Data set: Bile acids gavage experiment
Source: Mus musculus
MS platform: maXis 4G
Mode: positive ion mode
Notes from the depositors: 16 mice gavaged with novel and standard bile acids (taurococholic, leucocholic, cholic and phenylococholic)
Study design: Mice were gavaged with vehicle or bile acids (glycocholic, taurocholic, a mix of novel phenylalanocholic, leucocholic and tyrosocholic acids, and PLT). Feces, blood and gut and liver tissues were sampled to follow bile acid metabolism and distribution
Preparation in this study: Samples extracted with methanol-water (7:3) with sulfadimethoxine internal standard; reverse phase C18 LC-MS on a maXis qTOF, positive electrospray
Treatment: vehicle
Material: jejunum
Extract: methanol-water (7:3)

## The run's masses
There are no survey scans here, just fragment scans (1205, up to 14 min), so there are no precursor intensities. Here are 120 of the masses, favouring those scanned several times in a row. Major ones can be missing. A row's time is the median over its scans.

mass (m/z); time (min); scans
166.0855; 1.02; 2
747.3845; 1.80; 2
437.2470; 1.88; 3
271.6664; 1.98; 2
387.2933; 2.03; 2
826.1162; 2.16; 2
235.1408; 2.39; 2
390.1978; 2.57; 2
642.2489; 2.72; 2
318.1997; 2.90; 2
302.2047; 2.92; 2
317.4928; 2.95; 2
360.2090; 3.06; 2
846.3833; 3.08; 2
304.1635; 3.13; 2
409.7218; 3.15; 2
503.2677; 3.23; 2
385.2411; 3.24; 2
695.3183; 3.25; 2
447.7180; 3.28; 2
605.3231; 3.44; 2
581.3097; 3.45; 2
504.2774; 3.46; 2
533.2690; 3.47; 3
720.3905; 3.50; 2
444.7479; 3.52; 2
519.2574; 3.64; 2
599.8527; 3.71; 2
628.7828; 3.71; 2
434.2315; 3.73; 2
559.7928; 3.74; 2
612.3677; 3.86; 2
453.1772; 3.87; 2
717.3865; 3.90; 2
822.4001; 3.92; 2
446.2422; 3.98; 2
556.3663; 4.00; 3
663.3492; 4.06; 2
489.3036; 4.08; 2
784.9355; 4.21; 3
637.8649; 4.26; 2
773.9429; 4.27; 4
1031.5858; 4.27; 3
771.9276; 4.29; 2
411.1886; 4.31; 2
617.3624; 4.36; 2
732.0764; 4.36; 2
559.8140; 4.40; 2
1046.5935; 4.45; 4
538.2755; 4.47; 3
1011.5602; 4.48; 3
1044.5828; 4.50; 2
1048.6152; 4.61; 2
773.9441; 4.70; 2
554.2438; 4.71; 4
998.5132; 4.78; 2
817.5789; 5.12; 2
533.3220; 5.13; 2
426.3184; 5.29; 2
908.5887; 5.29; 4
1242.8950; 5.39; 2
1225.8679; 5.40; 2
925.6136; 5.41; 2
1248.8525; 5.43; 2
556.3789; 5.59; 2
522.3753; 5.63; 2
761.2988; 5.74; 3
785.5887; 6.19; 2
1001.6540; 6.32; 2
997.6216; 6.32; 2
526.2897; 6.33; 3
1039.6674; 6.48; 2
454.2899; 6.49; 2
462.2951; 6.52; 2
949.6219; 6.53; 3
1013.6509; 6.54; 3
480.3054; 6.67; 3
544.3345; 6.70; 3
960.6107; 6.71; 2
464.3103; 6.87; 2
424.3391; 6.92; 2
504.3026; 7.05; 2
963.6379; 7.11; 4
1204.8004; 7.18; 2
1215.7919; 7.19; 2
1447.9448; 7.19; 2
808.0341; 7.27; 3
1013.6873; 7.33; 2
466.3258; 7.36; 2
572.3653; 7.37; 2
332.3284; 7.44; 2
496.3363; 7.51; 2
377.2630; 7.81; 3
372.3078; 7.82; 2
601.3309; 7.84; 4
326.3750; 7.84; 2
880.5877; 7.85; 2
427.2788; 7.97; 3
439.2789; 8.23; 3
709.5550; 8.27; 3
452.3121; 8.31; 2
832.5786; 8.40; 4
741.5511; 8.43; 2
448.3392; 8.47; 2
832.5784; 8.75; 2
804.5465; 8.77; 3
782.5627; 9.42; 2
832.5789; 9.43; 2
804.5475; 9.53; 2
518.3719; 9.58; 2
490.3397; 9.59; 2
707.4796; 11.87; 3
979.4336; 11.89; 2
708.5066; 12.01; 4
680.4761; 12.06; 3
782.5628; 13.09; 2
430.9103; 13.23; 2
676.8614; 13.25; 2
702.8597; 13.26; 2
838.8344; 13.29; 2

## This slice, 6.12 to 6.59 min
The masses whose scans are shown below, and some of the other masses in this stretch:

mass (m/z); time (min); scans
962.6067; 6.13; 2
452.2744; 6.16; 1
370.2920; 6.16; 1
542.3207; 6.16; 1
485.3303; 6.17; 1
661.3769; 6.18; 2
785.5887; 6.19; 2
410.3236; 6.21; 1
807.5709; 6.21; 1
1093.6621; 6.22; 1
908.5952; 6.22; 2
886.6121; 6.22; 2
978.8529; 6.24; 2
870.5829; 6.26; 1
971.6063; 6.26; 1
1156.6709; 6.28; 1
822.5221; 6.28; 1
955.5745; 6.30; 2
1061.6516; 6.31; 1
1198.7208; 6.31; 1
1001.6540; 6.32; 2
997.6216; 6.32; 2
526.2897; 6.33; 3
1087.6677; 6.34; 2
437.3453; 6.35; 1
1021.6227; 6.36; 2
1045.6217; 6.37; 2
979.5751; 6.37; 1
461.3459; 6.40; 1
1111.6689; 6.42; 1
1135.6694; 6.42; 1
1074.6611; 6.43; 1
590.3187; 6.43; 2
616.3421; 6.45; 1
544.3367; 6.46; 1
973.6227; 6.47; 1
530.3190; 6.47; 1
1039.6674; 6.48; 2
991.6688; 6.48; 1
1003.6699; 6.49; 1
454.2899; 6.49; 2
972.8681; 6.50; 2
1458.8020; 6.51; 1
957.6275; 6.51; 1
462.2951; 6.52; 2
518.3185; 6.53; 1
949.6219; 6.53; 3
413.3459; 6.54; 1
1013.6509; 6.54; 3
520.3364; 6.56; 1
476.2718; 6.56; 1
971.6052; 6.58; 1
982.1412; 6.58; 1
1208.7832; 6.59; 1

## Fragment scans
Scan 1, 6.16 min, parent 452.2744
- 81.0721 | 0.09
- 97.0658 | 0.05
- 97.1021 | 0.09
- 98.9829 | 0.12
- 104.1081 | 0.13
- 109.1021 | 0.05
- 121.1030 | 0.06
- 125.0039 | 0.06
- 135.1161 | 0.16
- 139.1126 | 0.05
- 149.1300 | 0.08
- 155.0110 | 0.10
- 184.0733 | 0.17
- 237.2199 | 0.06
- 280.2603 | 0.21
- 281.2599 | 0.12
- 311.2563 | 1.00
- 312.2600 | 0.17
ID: Losses from the precursor: C2H8NO4P to 311.2563. The ion is C21H43NO7P+. Class: Glycerophospholipids. This scan alone may not settle the call.

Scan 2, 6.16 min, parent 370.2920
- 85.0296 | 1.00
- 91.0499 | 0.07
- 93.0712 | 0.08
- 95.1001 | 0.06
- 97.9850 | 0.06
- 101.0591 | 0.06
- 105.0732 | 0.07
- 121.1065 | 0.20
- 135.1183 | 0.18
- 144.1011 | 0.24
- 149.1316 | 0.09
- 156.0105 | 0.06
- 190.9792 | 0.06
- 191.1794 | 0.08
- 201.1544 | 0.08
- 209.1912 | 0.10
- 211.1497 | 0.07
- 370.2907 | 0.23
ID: The ion is C21H40NO4+.

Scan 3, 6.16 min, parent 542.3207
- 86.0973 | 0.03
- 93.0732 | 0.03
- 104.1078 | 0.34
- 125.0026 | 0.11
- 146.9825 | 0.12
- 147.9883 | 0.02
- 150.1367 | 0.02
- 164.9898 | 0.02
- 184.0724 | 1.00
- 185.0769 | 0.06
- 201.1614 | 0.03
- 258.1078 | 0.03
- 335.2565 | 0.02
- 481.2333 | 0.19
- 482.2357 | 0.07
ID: Fragments: 184.0724 C5H15NO4P+, 104.1078 C5H14NO+. Probably LPC 20:5, C28H48NO7P, as [M+H]+.

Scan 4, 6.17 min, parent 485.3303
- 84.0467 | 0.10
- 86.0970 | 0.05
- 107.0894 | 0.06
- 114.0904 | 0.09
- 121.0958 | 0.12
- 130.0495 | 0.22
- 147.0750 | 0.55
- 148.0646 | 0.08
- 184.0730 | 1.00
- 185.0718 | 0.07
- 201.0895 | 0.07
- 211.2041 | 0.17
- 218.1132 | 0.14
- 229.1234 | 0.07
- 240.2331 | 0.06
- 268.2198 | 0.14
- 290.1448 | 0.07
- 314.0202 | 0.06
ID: Best ion formula, uncertain: C22H50N2O7P+. Another ion of the same compound would help confirm this.

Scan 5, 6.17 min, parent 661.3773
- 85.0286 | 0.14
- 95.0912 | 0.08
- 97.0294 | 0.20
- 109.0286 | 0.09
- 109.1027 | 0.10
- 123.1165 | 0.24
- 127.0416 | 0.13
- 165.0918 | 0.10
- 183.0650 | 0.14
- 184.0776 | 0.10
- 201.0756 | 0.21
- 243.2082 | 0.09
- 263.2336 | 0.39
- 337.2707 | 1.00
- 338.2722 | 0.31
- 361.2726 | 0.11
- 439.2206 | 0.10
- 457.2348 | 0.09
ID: Low-mass fragments fit 165.0918 C10H13O2+, 123.1165 C9H15+, 109.0286 C6H5O2+, 85.0286 C4H5O2+.

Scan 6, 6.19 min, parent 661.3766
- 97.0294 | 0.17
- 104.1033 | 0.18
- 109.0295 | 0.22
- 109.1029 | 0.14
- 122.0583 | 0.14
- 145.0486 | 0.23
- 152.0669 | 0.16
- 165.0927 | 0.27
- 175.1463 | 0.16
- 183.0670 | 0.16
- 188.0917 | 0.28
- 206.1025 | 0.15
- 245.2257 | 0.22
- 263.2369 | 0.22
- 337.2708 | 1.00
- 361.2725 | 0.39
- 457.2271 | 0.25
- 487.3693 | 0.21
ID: Unknown.

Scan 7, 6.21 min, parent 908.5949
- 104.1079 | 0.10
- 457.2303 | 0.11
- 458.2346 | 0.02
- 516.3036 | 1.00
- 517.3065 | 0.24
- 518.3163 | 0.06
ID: Best ion formula, uncertain: C50H87NO11P+. This scan alone may not settle the call.

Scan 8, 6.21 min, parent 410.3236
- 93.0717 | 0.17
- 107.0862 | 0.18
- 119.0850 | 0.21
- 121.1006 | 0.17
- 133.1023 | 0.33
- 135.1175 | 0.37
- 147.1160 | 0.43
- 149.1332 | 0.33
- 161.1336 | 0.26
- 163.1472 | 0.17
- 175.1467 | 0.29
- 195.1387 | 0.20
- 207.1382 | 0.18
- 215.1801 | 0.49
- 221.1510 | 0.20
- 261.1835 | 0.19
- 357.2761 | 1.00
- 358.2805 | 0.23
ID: The ion is C24H44NO4+. This scan alone may not settle the call.

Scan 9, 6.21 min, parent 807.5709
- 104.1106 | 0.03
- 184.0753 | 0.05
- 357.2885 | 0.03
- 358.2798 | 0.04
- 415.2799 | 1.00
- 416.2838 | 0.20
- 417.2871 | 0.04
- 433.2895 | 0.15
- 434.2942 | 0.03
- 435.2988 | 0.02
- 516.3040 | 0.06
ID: The ion is C48H80NaO8+. This scan alone may not settle the call.

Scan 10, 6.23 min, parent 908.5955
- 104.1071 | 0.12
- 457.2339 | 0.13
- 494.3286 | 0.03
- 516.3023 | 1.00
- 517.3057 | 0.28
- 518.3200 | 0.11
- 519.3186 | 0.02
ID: Best ion formula, uncertain: C50H87NO11P+. This scan alone may not settle the call.

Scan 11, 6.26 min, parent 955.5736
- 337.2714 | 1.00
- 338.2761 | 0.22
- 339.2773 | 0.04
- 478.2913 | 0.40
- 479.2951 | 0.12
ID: Best ion formula, uncertain: C46H89N2O14P2+.

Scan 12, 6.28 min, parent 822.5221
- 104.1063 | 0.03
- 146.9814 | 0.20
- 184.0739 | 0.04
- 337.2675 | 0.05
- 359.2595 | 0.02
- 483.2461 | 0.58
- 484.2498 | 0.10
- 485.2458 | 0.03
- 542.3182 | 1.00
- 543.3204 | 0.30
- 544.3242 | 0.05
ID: Best ion formula, uncertain: C45H77NO10P+. The call may need more than this one scan.

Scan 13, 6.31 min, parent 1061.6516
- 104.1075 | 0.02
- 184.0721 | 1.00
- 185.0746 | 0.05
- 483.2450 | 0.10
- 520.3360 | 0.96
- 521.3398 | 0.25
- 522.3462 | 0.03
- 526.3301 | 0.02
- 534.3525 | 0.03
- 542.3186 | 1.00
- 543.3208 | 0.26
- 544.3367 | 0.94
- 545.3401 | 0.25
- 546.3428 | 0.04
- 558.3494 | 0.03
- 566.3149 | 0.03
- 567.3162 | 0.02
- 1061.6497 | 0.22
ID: Best ion formula, uncertain: C52H100N2NaO14P2+. Some main peaks are unassigned, so the spectrum may be mixed.

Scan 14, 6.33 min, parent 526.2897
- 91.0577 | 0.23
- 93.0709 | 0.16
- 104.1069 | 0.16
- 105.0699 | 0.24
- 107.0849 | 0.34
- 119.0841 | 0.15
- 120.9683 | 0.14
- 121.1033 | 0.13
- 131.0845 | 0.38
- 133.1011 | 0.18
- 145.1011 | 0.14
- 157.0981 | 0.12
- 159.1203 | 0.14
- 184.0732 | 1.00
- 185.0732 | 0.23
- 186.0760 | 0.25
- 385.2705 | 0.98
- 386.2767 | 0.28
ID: The ion is C27H45NO7P+. This scan alone may not settle the call.

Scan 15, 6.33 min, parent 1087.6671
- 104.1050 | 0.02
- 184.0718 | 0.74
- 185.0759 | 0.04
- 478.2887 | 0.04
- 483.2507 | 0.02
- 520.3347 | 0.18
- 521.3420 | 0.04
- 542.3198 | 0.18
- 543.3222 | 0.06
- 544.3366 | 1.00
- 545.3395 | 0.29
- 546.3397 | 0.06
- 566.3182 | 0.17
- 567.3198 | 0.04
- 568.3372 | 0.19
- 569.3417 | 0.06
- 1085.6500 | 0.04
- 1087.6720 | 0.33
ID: The ion is C56H101N2O14P2+. Some main peaks are unassigned, so the spectrum may be mixed.

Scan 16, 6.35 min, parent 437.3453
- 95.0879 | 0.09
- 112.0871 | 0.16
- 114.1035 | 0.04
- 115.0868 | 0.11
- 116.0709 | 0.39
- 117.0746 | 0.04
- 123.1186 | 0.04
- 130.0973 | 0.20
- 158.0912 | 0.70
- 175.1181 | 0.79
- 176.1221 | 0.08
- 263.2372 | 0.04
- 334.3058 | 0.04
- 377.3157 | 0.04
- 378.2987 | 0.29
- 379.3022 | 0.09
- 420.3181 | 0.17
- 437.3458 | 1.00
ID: Fragment formulas: 175.1181 C6H15N4O2+, 116.0709 C5H10NO2+. A weak lead: FA 18:2 amide of arginine, C24H44N4O3, [M+H]+.

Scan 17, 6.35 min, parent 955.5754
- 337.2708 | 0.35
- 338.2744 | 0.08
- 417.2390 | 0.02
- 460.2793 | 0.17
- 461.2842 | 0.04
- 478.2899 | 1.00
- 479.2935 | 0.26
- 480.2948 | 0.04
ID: Best ion formula, uncertain: C46H89N2O14P2+.

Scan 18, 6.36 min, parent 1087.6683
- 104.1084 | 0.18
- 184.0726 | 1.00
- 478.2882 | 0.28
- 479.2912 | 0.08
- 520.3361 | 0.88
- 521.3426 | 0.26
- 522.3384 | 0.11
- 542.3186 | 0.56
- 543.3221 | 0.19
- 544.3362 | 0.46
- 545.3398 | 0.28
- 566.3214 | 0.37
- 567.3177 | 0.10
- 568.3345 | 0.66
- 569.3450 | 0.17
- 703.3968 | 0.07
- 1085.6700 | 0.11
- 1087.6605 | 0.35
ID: The ion is C56H101N2O14P2+. This scan alone may not settle the call. Some main peaks are unassigned, so the spectrum may be mixed.

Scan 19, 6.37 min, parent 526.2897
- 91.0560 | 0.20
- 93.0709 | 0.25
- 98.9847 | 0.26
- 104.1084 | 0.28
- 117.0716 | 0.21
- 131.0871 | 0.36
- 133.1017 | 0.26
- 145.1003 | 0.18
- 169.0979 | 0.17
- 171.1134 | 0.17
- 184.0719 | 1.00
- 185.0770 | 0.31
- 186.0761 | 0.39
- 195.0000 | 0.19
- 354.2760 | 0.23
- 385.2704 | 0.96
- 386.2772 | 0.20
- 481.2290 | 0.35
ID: Peaks explained: 186.0761 C8H12NO4+, 145.1003 C11H13+, 133.1017 C10H13+, 98.9847 H4O4P+. The ion is C27H45NO7P+.

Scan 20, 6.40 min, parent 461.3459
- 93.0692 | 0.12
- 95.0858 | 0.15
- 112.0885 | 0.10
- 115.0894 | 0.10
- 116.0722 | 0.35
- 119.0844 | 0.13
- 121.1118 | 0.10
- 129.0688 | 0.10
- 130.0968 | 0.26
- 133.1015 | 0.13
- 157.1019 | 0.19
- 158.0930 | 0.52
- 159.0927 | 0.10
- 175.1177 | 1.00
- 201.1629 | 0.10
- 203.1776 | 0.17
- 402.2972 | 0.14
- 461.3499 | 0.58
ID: Fragment formulas: 158.0930 C6H12N3O2+, 157.1019 C12H13+, 133.1015 C10H13+, 130.0968 C5H12N3O+, 95.0858 C7H11+, 93.0692 C7H9+. A weak lead: FA 20:4 amide of arginine, C26H44N4O3, [M+H]+.

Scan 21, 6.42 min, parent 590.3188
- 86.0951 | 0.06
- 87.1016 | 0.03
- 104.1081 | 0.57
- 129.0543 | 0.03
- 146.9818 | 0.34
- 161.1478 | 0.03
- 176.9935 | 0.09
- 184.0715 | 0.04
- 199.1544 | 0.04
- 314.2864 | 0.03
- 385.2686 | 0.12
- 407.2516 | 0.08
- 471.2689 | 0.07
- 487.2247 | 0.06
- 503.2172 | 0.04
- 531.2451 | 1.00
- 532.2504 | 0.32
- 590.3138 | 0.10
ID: A weak lead: LPC 22:6, C30H50NO7P, [M+Na]+. This scan alone may not settle the call.

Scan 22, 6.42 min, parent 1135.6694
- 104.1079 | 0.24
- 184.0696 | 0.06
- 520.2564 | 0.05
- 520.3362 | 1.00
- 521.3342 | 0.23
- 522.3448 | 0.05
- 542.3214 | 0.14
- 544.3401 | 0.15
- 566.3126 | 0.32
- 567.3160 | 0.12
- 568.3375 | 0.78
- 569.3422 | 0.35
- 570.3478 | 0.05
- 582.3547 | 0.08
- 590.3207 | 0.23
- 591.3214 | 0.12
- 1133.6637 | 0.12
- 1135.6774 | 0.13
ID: Appears at about the same time as scan 21, and together they fit one molecule, C30H50NO7P, as [M+Na]+ there and [2M+H]+ here. So this ion is probably C60H101N2O14P2+.

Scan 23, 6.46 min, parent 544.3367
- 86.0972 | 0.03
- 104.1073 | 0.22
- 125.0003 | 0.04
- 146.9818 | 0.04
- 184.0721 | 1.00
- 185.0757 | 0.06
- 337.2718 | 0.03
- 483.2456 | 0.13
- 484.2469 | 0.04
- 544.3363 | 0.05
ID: Probably LPC 20:4, C28H50NO7P, as [M+H]+.

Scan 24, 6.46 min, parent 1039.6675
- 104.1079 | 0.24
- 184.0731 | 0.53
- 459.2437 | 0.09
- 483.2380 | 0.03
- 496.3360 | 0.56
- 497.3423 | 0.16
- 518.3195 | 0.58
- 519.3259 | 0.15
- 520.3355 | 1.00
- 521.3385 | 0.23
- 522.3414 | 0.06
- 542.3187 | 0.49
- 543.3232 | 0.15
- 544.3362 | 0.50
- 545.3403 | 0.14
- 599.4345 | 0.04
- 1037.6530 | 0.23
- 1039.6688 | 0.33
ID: Best ion formula, uncertain: C52H101N2O14P2+. This scan alone may not settle the call.

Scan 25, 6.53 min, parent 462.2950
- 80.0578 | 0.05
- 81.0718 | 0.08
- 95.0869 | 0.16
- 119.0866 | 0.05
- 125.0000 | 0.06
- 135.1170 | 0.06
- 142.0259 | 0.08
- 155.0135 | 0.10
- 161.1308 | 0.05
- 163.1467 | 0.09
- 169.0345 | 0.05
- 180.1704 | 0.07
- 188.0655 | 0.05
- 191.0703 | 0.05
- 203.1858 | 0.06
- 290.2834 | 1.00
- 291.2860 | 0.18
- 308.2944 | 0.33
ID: Probably LPE O-18:3, C23H44NO6P, as [M+H]+.

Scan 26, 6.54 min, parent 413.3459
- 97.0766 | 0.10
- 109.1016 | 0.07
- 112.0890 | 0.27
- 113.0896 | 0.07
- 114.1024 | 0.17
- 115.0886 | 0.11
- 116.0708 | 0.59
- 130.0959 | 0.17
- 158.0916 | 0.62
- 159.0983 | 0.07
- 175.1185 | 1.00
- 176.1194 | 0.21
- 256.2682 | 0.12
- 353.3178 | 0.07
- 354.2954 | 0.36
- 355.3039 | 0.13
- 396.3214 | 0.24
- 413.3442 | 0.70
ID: Neutral formula C22H44N4O3 ([M+H]+); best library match C16:0 N-Acyl Arginine, SMILES CCCCCCCCCCCCCCCC(=O)NC(CCCN=C(N)N)C(=O)O. Chain, branch and double-bond positions are not determined.

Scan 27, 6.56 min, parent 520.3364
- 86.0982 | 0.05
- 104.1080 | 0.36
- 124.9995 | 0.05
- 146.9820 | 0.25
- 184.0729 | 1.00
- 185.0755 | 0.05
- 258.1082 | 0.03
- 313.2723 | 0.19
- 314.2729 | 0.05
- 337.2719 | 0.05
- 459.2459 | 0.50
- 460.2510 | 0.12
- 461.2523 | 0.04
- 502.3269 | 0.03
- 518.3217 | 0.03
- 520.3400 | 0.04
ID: Assigned ions: 337.2719 C21H37O3+, 313.2723 C19H37O3+, 184.0729 C5H15NO4P+. A weak lead: LPC 18:2, C26H50NO7P, [M+H]+.

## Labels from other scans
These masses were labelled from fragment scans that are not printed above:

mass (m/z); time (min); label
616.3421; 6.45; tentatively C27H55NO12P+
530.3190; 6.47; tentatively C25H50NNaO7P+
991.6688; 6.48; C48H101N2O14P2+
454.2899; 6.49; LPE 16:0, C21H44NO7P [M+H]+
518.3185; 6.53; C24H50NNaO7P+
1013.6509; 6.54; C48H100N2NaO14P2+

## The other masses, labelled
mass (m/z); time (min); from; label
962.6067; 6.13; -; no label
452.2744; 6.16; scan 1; probably C21H43NO7P+
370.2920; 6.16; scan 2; probably C21H40NO4+
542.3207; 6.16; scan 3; likely LPC 20:5, C28H48NO7P [M+H]+
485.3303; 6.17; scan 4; tentatively C22H50N2O7P+
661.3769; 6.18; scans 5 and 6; no label
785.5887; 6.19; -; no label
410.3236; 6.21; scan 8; probably C24H44NO4+
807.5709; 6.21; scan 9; probably C48H80NaO8+
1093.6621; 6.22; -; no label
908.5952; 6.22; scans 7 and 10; tentatively C50H87NO11P+
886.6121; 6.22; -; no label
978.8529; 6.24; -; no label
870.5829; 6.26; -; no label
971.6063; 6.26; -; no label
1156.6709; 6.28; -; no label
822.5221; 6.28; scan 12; tentatively C45H77NO10P+
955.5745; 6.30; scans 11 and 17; tentatively C46H89N2O14P2+
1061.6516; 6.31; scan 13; tentatively C52H100N2NaO14P2+ (the spectrum may be mixed)
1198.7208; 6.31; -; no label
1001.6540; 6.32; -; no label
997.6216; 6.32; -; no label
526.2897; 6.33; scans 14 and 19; probably C27H45NO7P+
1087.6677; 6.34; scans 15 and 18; probably C56H101N2O14P2+ (the spectrum may be mixed)
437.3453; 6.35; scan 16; tentatively FA 18:2 amide of arginine, C24H44N4O3 [M+H]+
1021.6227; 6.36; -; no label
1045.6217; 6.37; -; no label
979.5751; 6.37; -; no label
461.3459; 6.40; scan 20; tentatively FA 20:4 amide of arginine, C26H44N4O3 [M+H]+
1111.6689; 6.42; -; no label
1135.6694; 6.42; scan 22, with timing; probably [2M+H]+ of the molecule that gives 590.3187 (tentatively LPC 22:6)
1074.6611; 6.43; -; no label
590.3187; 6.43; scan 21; tentatively LPC 22:6, C30H50NO7P [M+Na]+
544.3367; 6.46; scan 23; likely LPC 20:4, C28H50NO7P [M+H]+
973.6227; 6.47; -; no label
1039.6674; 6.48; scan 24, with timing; probably [2M+H]+ of the molecule that gives 520.3364 (tentatively LPC 18:2)
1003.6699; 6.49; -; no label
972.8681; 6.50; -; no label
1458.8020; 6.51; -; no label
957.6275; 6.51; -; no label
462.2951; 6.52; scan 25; likely LPE O-18:3, C23H44NO6P [M+H]+
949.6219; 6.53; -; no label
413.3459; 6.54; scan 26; putatively C16:0 N-Acyl Arginine or an isomer, C22H44N4O3 [M+H]+
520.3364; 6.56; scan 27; tentatively LPC 18:2, C26H50NO7P [M+H]+
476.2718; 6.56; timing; probably [M+Na]+ of the molecule that gives 454.2899 (LPE 16:0)
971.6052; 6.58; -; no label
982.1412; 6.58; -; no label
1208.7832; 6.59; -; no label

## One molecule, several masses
- At 6.43 min, 2 masses probably come from one molecule, tentatively LPC 22:6 (C30H50NO7P): 590.3187 [M+Na]+ and 1135.6694 [2M+H]+.
- At 6.49 min, 2 masses probably come from one molecule, LPE 16:0 (C21H44NO7P): 454.2899 [M+H]+ and 476.2718 [M+Na]+.
- At 6.56 min, 2 masses probably come from one molecule, tentatively LPC 18:2 (C26H50NO7P): 520.3364 [M+H]+ and 1039.6674 [2M+H]+.